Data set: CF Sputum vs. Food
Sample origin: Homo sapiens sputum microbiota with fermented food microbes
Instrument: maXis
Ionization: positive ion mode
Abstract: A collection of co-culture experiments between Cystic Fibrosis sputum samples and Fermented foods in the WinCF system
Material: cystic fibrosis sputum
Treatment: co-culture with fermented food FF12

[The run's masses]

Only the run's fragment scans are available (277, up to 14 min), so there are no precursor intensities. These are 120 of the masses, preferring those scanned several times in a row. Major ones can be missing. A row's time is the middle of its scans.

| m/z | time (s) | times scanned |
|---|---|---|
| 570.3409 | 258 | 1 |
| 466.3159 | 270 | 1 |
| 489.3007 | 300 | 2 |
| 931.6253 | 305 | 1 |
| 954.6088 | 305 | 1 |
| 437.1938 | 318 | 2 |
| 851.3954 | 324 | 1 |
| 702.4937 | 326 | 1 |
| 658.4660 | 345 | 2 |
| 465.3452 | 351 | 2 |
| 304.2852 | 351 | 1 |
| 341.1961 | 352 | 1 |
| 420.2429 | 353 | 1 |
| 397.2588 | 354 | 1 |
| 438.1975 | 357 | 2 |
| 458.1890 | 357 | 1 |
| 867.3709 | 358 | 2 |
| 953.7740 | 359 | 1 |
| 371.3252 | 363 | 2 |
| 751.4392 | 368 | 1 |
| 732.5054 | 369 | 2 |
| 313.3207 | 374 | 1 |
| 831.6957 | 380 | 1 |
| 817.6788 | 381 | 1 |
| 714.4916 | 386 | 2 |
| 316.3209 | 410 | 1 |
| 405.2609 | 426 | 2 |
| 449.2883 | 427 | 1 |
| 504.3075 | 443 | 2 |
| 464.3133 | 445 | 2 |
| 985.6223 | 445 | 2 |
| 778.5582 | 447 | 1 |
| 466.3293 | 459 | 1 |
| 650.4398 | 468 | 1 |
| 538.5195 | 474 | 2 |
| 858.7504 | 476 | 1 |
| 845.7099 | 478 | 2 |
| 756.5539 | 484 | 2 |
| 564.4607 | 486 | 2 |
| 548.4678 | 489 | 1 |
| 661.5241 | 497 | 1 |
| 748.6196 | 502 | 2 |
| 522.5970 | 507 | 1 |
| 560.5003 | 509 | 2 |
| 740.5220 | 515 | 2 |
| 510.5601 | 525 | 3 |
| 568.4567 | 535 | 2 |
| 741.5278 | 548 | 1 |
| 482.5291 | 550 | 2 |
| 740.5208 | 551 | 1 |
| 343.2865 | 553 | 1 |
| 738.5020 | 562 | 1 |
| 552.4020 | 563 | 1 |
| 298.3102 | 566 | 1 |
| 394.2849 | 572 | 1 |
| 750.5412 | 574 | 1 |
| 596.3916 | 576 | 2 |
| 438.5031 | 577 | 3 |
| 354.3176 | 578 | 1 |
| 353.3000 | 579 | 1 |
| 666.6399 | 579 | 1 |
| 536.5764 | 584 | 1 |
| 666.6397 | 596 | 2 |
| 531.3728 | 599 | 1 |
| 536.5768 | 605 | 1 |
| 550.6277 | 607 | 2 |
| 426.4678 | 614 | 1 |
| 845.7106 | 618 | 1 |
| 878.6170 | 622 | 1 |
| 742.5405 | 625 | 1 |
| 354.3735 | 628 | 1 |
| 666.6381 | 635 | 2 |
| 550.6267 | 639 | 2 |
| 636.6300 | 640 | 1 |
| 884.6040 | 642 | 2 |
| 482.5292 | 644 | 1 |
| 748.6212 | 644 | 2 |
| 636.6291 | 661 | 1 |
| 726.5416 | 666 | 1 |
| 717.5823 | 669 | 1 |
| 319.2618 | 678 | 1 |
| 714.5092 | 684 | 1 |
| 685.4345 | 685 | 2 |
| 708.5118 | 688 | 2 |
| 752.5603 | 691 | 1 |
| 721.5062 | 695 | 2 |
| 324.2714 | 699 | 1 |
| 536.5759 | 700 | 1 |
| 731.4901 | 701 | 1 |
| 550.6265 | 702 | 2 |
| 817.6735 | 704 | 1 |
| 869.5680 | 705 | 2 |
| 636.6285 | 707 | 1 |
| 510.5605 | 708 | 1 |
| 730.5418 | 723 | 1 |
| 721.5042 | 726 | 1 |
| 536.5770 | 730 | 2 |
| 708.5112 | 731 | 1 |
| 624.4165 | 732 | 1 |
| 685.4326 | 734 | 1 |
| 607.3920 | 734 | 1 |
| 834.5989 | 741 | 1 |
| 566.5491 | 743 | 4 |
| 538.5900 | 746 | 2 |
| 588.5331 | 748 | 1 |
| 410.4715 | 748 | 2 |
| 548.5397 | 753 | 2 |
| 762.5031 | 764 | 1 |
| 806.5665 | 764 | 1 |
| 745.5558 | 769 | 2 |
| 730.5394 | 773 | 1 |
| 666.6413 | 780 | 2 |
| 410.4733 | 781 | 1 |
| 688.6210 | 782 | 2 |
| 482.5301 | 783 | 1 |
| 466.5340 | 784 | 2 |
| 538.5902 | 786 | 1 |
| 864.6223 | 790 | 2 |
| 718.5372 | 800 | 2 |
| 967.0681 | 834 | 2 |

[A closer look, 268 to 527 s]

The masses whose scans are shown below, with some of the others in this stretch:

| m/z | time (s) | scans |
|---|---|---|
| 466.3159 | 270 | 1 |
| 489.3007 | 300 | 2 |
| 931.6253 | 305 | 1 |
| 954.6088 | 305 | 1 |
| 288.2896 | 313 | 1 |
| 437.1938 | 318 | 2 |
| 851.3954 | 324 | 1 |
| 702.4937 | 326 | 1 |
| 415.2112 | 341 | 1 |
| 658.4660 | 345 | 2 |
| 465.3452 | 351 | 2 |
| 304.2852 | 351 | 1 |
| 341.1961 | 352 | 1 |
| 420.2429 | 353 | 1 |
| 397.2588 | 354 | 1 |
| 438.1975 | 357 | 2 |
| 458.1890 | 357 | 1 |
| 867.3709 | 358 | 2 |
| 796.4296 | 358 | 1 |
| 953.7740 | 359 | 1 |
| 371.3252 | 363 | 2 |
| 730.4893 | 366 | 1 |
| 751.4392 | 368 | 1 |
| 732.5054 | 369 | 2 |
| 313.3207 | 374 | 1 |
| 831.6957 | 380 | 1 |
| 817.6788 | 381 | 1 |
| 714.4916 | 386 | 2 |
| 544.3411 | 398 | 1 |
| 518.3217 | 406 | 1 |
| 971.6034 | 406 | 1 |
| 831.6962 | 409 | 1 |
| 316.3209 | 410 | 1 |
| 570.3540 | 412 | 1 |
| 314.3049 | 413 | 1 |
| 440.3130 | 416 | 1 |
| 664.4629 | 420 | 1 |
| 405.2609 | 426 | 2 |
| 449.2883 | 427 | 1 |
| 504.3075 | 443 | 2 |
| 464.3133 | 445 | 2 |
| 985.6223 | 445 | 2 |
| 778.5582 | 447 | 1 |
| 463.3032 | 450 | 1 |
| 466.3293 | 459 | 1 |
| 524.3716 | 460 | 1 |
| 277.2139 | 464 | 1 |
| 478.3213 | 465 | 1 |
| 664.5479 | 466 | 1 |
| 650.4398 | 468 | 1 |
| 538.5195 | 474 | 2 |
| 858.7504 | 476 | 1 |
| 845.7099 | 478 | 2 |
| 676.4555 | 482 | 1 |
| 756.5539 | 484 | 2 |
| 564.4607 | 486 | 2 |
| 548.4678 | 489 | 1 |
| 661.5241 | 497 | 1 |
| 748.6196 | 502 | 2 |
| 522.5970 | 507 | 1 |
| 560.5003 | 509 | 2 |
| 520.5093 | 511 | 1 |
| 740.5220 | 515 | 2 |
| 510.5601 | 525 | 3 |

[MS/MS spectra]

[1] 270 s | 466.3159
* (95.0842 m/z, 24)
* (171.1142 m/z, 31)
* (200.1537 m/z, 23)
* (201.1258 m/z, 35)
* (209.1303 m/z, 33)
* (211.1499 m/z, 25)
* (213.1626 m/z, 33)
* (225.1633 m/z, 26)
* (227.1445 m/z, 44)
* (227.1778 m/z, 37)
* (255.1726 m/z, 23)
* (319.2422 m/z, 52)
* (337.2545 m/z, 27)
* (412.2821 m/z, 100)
C26H44NO6+; most likely C26H40O6 as [M+NH4]+. No structure assigned.

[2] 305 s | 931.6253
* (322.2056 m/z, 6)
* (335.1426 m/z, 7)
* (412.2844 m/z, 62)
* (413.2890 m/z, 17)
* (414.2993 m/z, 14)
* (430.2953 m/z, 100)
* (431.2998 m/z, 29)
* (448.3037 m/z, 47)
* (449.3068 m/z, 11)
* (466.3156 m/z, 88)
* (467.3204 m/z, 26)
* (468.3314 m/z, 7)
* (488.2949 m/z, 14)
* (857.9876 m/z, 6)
The ion is C52H87N2O12+.
Annotated peaks: 488.2949 = C35H38NO+; 468.3314 = C26H46NO6+; 466.3156 = C26H44NO6+; 430.2953 = C26H40NO4+; 414.2993 = C26H40NO3+; 412.2844 = C26H38NO3+; 335.1426 = C25H19O+

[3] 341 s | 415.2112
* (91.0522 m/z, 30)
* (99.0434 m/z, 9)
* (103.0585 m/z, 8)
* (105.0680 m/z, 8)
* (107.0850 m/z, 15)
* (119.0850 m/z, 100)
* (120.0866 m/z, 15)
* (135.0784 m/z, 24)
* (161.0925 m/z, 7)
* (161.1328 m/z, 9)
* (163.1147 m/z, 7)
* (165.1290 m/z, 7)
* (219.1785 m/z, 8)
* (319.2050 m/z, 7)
C24H31O6+; most likely C24H30O6 as [M+H]+. No structure assigned.
Annotated peaks: 319.2050 = C23H27O+ loss of CH4O5; 161.1328 = C12H17+; 119.0850 = C9H11+; 107.0850 = C8H11+; 99.0434 = C5H7O2+

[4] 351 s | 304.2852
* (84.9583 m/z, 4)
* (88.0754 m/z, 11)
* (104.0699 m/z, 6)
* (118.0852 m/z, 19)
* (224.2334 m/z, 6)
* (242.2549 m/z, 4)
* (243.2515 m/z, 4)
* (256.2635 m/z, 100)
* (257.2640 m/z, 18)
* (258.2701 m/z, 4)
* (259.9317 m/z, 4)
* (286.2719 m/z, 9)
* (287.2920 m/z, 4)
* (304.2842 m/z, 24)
Formula candidates: C17H38NO3+ 0.60. The first would be C17H37NO3 as [M+H]+. Assuming C17H38NO3+: assigned ions: 256.2635 C16H34NO+, 104.0699 C4H10NO2+, 88.0754 C4H10NO+.

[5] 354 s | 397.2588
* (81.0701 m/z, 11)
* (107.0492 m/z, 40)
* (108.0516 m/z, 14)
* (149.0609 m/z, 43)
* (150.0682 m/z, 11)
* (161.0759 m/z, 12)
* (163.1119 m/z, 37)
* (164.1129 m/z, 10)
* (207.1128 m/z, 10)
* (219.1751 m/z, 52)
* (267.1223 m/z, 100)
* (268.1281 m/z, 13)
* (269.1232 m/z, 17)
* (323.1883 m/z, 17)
Tentatively CC(C)(C)c1cc(CCC(=O)OCC(CO)(CO)CO)cc(C(C)(C)C)c1O (C22H36O6, [M+H]+).
Annotated peaks: 267.1223 = C14H19O5+; 219.1751 = C15H23O+; 163.1119 = C11H15O+; 150.0682 = C9H10O2+•; 149.0609 = C9H9O2+; 107.0492 = C7H7O+; 81.0701 = C6H9+
Ranked candidates for C22H36O6 [M+H]+: CC(C)(C)c1cc(CCC(=O)OCC(CO)(CO)CO)cc(C(C)(C)C)c1O: 0.54; other: 0.46

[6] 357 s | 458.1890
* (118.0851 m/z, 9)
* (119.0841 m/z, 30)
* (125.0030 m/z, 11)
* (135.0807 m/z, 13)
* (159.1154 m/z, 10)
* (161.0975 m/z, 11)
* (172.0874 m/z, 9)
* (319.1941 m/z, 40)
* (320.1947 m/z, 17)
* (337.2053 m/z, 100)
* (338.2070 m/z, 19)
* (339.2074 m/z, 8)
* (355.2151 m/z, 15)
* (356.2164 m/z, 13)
Small ions: 135.0807 C9H11O+.

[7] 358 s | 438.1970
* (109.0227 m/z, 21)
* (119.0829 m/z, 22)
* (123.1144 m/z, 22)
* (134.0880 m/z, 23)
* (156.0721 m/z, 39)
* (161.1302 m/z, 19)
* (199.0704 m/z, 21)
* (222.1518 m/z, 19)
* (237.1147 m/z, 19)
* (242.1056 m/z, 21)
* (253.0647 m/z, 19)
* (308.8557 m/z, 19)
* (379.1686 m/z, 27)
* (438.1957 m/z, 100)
Unknown.

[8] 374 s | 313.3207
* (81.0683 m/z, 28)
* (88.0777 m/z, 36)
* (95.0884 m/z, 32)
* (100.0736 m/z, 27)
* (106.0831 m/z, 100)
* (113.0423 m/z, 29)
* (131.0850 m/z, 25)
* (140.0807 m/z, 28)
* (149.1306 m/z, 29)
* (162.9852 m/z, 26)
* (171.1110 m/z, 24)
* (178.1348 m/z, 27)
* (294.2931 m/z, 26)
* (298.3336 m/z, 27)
Not annotated.

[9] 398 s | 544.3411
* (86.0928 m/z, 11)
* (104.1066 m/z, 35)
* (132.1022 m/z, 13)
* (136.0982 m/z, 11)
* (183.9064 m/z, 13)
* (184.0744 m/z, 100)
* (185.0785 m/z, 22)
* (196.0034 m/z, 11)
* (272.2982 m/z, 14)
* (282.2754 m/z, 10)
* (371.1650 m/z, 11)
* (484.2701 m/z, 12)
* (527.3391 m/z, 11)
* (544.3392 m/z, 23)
LPC 20:4, C28H50NO7P, [M+H]+; lysophosphatidylcholine by its class-specific fragments.
Annotated peaks: 544.3392 = precursor; 527.3391 = C28H50NO6P+•; 132.1022 = C6H14NO2+; 104.1066 = C5H14NO+

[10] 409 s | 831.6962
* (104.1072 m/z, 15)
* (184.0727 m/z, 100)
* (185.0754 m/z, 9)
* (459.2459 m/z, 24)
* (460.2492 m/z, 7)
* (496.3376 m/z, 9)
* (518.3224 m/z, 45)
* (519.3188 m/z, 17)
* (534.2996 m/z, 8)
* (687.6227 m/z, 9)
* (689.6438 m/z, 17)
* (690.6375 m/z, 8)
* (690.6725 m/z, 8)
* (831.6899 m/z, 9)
Best ion formula, uncertain: C47H96N2O7P+. Likely class: Glycerophospholipids.
Annotated peaks: 831.6899 = precursor; 690.6375 = C44H84NO4+; 104.1072 = C5H14NO+

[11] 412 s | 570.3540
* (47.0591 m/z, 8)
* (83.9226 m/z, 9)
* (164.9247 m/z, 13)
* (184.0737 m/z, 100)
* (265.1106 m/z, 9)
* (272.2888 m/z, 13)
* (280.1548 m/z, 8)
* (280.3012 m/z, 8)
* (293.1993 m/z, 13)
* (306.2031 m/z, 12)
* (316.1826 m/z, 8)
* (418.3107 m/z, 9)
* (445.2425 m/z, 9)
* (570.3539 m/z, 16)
Tentatively the lipid LPC 22:5 (C30H52NO7P, [M+H]+).
Annotated peaks: 570.3539 = precursor; 293.1993 = C17H27NO3+•; 280.3012 = C19H38N+; 280.1548 = C15H22NO4+

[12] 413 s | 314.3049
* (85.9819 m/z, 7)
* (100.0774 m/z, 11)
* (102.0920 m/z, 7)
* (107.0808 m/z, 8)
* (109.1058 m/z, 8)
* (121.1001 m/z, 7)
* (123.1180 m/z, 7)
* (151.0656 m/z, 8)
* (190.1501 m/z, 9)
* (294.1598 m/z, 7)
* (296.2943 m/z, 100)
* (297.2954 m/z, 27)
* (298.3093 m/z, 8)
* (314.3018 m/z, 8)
The ion is C19H40NO2+.
Annotated peaks: 296.2943 = C19H38NO+ loss of H2O; 102.0920 = C5H12NO+

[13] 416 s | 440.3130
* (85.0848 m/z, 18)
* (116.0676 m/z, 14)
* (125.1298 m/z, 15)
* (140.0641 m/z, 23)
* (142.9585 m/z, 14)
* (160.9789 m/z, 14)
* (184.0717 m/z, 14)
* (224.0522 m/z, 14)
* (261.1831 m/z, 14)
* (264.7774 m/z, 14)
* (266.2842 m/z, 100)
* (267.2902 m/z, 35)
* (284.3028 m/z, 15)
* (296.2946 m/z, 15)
No annotation.

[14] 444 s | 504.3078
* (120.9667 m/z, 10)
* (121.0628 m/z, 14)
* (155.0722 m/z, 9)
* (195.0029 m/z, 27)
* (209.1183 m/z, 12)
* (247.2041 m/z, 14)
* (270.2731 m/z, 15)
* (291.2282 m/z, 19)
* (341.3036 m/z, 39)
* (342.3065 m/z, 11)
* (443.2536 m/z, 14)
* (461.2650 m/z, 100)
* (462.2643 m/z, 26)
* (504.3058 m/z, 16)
Probably LPE 18:0, C23H48NO7P, as [M+Na]+.
Annotated peaks: 504.3058 = precursor; 461.2650 = C21H43NaO7P+ loss of C2H5N; 443.2536 = C21H41NaO6P+ loss of C2H7NO; 247.2041 = C15H28NaO+; 209.1183 = C12H17O3+; 195.0029 = C3H9NaO6P+; 121.0628 = C6H10NaO+

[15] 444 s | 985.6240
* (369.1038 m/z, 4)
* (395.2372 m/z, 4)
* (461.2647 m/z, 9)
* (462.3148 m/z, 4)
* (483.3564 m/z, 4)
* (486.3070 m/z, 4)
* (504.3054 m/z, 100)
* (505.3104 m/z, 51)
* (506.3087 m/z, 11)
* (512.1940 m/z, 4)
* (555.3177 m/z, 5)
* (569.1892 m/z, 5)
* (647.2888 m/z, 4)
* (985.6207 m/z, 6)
Appears at about the same time as scan 14, and together they fit one molecule, C23H48NO7P, as [M+Na]+ there and [2M+Na]+ here. Tentatively the lipid LPE 18:0 (C23H48NO7P, [2M+Na]+). This ion alone may not settle the call.
Annotated peaks: 985.6207 = precursor; 569.1892 = C18H39N2O14P2+

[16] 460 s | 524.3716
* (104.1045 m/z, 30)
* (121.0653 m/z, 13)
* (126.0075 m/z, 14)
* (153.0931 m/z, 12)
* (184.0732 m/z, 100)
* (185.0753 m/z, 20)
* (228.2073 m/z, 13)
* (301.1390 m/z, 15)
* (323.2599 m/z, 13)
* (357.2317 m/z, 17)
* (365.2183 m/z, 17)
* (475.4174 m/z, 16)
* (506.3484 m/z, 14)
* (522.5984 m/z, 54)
The ion is C26H55NO7P+.

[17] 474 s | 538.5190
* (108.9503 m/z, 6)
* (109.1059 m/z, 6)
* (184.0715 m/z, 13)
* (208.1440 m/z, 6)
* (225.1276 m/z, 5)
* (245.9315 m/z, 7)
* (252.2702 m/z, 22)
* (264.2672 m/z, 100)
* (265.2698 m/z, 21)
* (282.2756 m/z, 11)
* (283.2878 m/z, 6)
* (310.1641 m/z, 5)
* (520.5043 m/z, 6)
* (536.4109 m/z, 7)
The ion is C34H68NO3+.

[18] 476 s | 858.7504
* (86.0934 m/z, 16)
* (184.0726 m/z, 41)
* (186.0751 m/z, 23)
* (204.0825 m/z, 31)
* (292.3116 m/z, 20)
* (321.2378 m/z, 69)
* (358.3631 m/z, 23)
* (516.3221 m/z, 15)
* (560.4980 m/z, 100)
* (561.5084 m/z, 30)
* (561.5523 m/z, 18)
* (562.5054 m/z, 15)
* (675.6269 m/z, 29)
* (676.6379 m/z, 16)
No annotation.

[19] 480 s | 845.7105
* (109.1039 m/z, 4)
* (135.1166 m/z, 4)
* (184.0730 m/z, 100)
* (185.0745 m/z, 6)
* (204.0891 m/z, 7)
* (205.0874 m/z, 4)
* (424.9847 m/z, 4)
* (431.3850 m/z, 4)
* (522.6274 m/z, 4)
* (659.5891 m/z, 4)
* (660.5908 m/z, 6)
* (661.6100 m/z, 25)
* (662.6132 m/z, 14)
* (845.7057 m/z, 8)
Probably PC O-40:2, C48H94NO7P, as [M+NH4]+.
Annotated peaks: 845.7057 = precursor; 659.5891 = C38H80N2O4P+; 431.3850 = C24H51N2O4+

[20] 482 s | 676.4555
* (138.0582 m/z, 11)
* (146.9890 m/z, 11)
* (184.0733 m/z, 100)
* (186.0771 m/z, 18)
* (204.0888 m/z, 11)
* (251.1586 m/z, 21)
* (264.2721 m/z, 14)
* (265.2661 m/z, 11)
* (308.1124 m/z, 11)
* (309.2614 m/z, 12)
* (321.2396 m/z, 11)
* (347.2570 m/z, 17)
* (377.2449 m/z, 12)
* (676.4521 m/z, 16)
Best ion formula, uncertain: C35H67NO9P+.
Annotated peaks: 676.4521 = precursor; 377.2449 = C19H38O5P+; 347.2570 = C22H35O3+

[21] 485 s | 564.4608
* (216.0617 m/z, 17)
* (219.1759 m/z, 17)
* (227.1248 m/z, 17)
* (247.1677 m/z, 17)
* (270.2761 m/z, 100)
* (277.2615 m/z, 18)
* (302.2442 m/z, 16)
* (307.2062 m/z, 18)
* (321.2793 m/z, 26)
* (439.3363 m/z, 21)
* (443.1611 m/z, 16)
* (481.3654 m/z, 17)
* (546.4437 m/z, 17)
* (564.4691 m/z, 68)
Not annotated.

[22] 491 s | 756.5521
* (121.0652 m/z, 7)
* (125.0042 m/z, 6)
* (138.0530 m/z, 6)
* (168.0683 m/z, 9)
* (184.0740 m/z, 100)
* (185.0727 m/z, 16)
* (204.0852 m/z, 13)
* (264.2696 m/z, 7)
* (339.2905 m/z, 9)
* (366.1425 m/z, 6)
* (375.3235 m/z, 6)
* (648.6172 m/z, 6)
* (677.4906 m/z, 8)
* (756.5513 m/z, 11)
PC 34:3, C42H78NO8P, [M+H]+; phosphatidylcholine by its class-specific fragments.
Annotated peaks: 756.5513 = precursor; 677.4906 = C40H70O6P+; 339.2905 = C21H39O3+; 264.2696 = C18H34N+; 121.0652 = C8H9O+

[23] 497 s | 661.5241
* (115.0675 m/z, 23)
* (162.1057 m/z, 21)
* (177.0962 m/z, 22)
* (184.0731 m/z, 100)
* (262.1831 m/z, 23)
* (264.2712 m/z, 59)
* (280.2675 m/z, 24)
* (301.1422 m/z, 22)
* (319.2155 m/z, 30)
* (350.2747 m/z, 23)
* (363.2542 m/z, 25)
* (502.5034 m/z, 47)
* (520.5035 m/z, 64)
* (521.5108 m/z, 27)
The ion is best explained as C36H74N2O6P+.
Annotated peaks: 319.2155 = C15H32N2O3P+

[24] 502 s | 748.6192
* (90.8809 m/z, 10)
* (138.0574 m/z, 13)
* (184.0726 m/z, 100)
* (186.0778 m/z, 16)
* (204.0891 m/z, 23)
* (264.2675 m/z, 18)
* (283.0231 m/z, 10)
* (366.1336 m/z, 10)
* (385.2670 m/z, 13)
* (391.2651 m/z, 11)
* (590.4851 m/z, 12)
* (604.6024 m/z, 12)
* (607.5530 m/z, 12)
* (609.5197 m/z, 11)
ether phosphatidylcholine; PC O-34:0; C42H86NO7P; [M+H]+.
Annotated peaks: 609.5197 = C34H74O6P+; 604.6024 = C40H78NO2+

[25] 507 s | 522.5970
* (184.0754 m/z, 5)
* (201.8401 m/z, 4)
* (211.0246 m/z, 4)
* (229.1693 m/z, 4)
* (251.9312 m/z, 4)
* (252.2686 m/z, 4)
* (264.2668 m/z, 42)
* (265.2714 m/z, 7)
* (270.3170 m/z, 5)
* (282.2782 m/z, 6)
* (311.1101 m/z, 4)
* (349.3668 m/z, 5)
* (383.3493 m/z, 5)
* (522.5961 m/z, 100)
Best ion formula, uncertain: C36H76N+.

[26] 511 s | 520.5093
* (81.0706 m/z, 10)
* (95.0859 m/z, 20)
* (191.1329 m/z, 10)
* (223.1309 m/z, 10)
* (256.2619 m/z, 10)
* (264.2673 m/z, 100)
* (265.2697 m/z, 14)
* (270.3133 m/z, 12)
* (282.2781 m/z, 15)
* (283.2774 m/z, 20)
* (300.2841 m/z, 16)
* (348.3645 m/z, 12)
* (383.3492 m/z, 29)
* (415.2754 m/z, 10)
Fragments are those of a ceramide. Mass fits Cer 18:1;O2/16:0, C34H67NO3, as [M+H-H2O]+. Double-bond positions are not determined.
Annotated peaks: 348.3645 = C24H46N+; 282.2781 = C18H36NO+; 95.0859 = C7H11+; 81.0706 = C6H9+

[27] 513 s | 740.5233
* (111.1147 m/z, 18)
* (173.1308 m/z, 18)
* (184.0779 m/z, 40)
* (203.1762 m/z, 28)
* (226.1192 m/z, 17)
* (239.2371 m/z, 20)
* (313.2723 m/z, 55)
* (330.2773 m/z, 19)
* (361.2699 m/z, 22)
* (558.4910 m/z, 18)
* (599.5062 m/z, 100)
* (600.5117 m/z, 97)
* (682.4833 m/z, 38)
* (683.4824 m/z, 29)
The ion is C41H75NO8P+.

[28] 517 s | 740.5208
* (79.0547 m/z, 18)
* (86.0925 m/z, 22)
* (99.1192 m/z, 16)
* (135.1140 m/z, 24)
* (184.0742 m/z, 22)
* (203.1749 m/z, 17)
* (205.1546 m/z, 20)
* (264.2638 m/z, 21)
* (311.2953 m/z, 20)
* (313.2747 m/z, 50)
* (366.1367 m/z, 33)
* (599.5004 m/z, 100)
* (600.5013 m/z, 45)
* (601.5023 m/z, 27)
Best ion formula, uncertain: C41H75NO8P+.

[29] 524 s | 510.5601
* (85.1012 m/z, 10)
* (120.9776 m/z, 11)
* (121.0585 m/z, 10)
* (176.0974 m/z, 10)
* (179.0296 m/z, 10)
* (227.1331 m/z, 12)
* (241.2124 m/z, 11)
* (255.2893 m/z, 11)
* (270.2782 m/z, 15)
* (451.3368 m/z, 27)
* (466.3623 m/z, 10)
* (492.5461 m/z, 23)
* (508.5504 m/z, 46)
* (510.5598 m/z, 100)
Small ions: 85.1012 C6H13+.

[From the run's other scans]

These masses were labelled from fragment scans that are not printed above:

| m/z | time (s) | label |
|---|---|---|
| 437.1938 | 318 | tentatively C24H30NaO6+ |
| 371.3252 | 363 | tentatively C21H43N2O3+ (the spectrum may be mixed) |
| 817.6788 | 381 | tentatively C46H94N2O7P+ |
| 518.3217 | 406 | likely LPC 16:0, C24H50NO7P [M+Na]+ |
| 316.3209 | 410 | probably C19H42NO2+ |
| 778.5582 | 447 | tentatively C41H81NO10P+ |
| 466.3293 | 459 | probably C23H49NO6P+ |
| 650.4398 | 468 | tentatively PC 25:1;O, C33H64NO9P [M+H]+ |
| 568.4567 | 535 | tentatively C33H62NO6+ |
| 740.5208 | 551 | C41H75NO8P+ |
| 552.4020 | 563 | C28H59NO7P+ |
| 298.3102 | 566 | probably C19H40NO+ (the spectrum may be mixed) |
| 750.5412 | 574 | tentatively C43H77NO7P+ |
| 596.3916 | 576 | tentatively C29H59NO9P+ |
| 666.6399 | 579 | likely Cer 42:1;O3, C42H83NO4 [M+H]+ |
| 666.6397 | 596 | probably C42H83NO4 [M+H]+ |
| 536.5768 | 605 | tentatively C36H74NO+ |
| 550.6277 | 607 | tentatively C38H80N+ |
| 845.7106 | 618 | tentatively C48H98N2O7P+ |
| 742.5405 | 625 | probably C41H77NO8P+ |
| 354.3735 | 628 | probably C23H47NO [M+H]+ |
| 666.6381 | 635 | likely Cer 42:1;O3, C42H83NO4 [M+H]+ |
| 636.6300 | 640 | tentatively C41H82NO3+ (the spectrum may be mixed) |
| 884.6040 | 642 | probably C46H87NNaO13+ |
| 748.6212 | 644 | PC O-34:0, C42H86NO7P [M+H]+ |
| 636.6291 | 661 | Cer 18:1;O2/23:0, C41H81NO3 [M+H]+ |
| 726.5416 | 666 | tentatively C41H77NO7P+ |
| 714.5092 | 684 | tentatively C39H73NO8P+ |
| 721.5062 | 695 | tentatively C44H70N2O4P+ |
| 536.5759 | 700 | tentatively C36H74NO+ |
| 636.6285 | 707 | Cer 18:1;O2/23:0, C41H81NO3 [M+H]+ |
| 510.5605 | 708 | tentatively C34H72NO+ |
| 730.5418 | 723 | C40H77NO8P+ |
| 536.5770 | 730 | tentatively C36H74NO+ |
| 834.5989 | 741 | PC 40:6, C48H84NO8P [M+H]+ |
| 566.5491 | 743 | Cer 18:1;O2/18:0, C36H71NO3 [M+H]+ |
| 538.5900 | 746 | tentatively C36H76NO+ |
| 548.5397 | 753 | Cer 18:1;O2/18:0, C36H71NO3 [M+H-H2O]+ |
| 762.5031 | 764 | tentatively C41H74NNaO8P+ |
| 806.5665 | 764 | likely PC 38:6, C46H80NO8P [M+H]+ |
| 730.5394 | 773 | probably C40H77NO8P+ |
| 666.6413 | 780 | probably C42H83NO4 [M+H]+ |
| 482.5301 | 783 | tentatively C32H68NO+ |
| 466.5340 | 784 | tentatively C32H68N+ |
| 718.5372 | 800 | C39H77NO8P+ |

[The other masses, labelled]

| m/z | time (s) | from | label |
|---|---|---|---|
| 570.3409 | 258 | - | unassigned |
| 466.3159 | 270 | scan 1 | probably C26H40O6 [M+NH4]+ |
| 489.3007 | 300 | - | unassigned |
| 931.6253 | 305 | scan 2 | C52H87N2O12+ |
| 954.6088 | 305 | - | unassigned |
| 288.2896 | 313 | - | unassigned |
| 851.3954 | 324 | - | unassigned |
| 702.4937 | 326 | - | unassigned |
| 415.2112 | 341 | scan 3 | probably C24H30O6 [M+H]+ |
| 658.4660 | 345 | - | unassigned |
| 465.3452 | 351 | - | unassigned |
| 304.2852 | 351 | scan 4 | unassigned |
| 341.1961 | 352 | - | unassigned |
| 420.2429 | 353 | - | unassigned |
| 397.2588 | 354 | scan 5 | tentatively CC(C)(C)c1cc(CCC(=O)OCC(CO)(CO)CO)cc(C(C)(C)C)c1O, C22H36O6 [M+H]+, usually a lab contaminant |
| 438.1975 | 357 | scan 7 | unassigned |
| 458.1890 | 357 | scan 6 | unassigned |
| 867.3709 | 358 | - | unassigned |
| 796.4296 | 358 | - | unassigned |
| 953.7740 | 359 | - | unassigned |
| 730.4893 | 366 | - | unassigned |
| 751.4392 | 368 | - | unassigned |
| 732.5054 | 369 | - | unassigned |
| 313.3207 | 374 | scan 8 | unassigned |
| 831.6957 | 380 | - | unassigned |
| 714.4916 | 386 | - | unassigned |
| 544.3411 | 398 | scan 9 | LPC 20:4, C28H50NO7P [M+H]+ |
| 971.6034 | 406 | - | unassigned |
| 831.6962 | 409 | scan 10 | tentatively C47H96N2O7P+ |
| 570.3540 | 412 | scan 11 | tentatively LPC 22:5, C30H52NO7P [M+H]+ |
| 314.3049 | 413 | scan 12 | C19H40NO2+ |
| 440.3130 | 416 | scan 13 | unassigned |
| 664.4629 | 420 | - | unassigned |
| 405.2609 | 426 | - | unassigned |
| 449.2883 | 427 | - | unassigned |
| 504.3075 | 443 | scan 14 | likely LPE 18:0, C23H48NO7P [M+Na]+ |
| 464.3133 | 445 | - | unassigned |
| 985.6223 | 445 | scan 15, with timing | probably [2M+Na]+ of the molecule that gives 504.3075 (likely LPE 18:0) |
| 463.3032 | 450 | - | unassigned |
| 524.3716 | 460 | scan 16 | probably C26H55NO7P+ |
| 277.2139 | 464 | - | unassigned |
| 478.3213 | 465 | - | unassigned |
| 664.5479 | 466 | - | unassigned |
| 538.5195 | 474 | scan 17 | probably C34H68NO3+ |
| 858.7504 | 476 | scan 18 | unassigned |
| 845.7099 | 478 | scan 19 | likely PC O-40:2, C48H94NO7P [M+NH4]+ |
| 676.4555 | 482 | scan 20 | tentatively C35H67NO9P+ |
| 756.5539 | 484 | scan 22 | PC 34:3, C42H78NO8P [M+H]+ |
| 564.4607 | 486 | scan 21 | unassigned |
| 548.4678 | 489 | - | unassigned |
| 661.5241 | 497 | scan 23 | C36H74N2O6P+ |
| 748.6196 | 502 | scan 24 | PC O-34:0, C42H86NO7P [M+H]+ |
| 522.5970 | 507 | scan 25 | tentatively C36H76N+ |
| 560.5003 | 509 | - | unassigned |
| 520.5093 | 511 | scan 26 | Cer 18:1;O2/16:0, C34H67NO3 [M+H-H2O]+ |
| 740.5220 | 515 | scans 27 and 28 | probably C41H75NO8P+ |
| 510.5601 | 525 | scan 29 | unassigned |
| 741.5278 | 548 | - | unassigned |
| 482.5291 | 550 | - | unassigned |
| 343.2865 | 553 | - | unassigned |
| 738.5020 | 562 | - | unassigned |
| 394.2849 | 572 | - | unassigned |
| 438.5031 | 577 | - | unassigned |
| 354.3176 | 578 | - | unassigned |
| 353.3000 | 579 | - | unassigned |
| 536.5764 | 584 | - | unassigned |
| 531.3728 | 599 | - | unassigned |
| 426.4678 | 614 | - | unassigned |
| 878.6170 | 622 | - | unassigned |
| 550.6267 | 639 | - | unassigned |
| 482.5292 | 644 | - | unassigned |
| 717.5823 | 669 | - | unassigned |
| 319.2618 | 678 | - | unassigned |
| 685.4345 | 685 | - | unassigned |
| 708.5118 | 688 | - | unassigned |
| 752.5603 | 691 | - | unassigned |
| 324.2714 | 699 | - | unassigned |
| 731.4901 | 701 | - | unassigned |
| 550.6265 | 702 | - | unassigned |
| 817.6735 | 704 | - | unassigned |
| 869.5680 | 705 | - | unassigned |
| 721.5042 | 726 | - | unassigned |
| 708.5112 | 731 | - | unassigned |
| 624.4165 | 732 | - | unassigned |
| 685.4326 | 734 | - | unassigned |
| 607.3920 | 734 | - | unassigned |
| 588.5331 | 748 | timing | probably [M+Na]+ of the molecule that gives 566.5491 (Cer 18:1;O2/18:0) |
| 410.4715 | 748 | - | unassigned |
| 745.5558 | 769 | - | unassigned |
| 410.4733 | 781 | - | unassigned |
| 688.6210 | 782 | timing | probably [M+Na]+ of the molecule that gives 666.6413 (C42H83NO4) |
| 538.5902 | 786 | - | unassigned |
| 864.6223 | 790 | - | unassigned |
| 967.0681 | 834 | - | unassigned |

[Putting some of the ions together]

- At 443 s, 2 masses probably come from one molecule, likely LPE 18:0 (C23H48NO7P): 504.3075 [M+Na]+ and 985.6223 [2M+Na]+.
- At 743 s, 2 masses probably come from one molecule, Cer 18:1;O2/18:0 (C36H71NO3): 566.5491 [M+H]+ and 588.5331 [M+Na]+.
- At 780 s, 2 masses probably come from one molecule, C42H83NO4: 666.6413 [M+H]+ and 688.6210 [M+Na]+.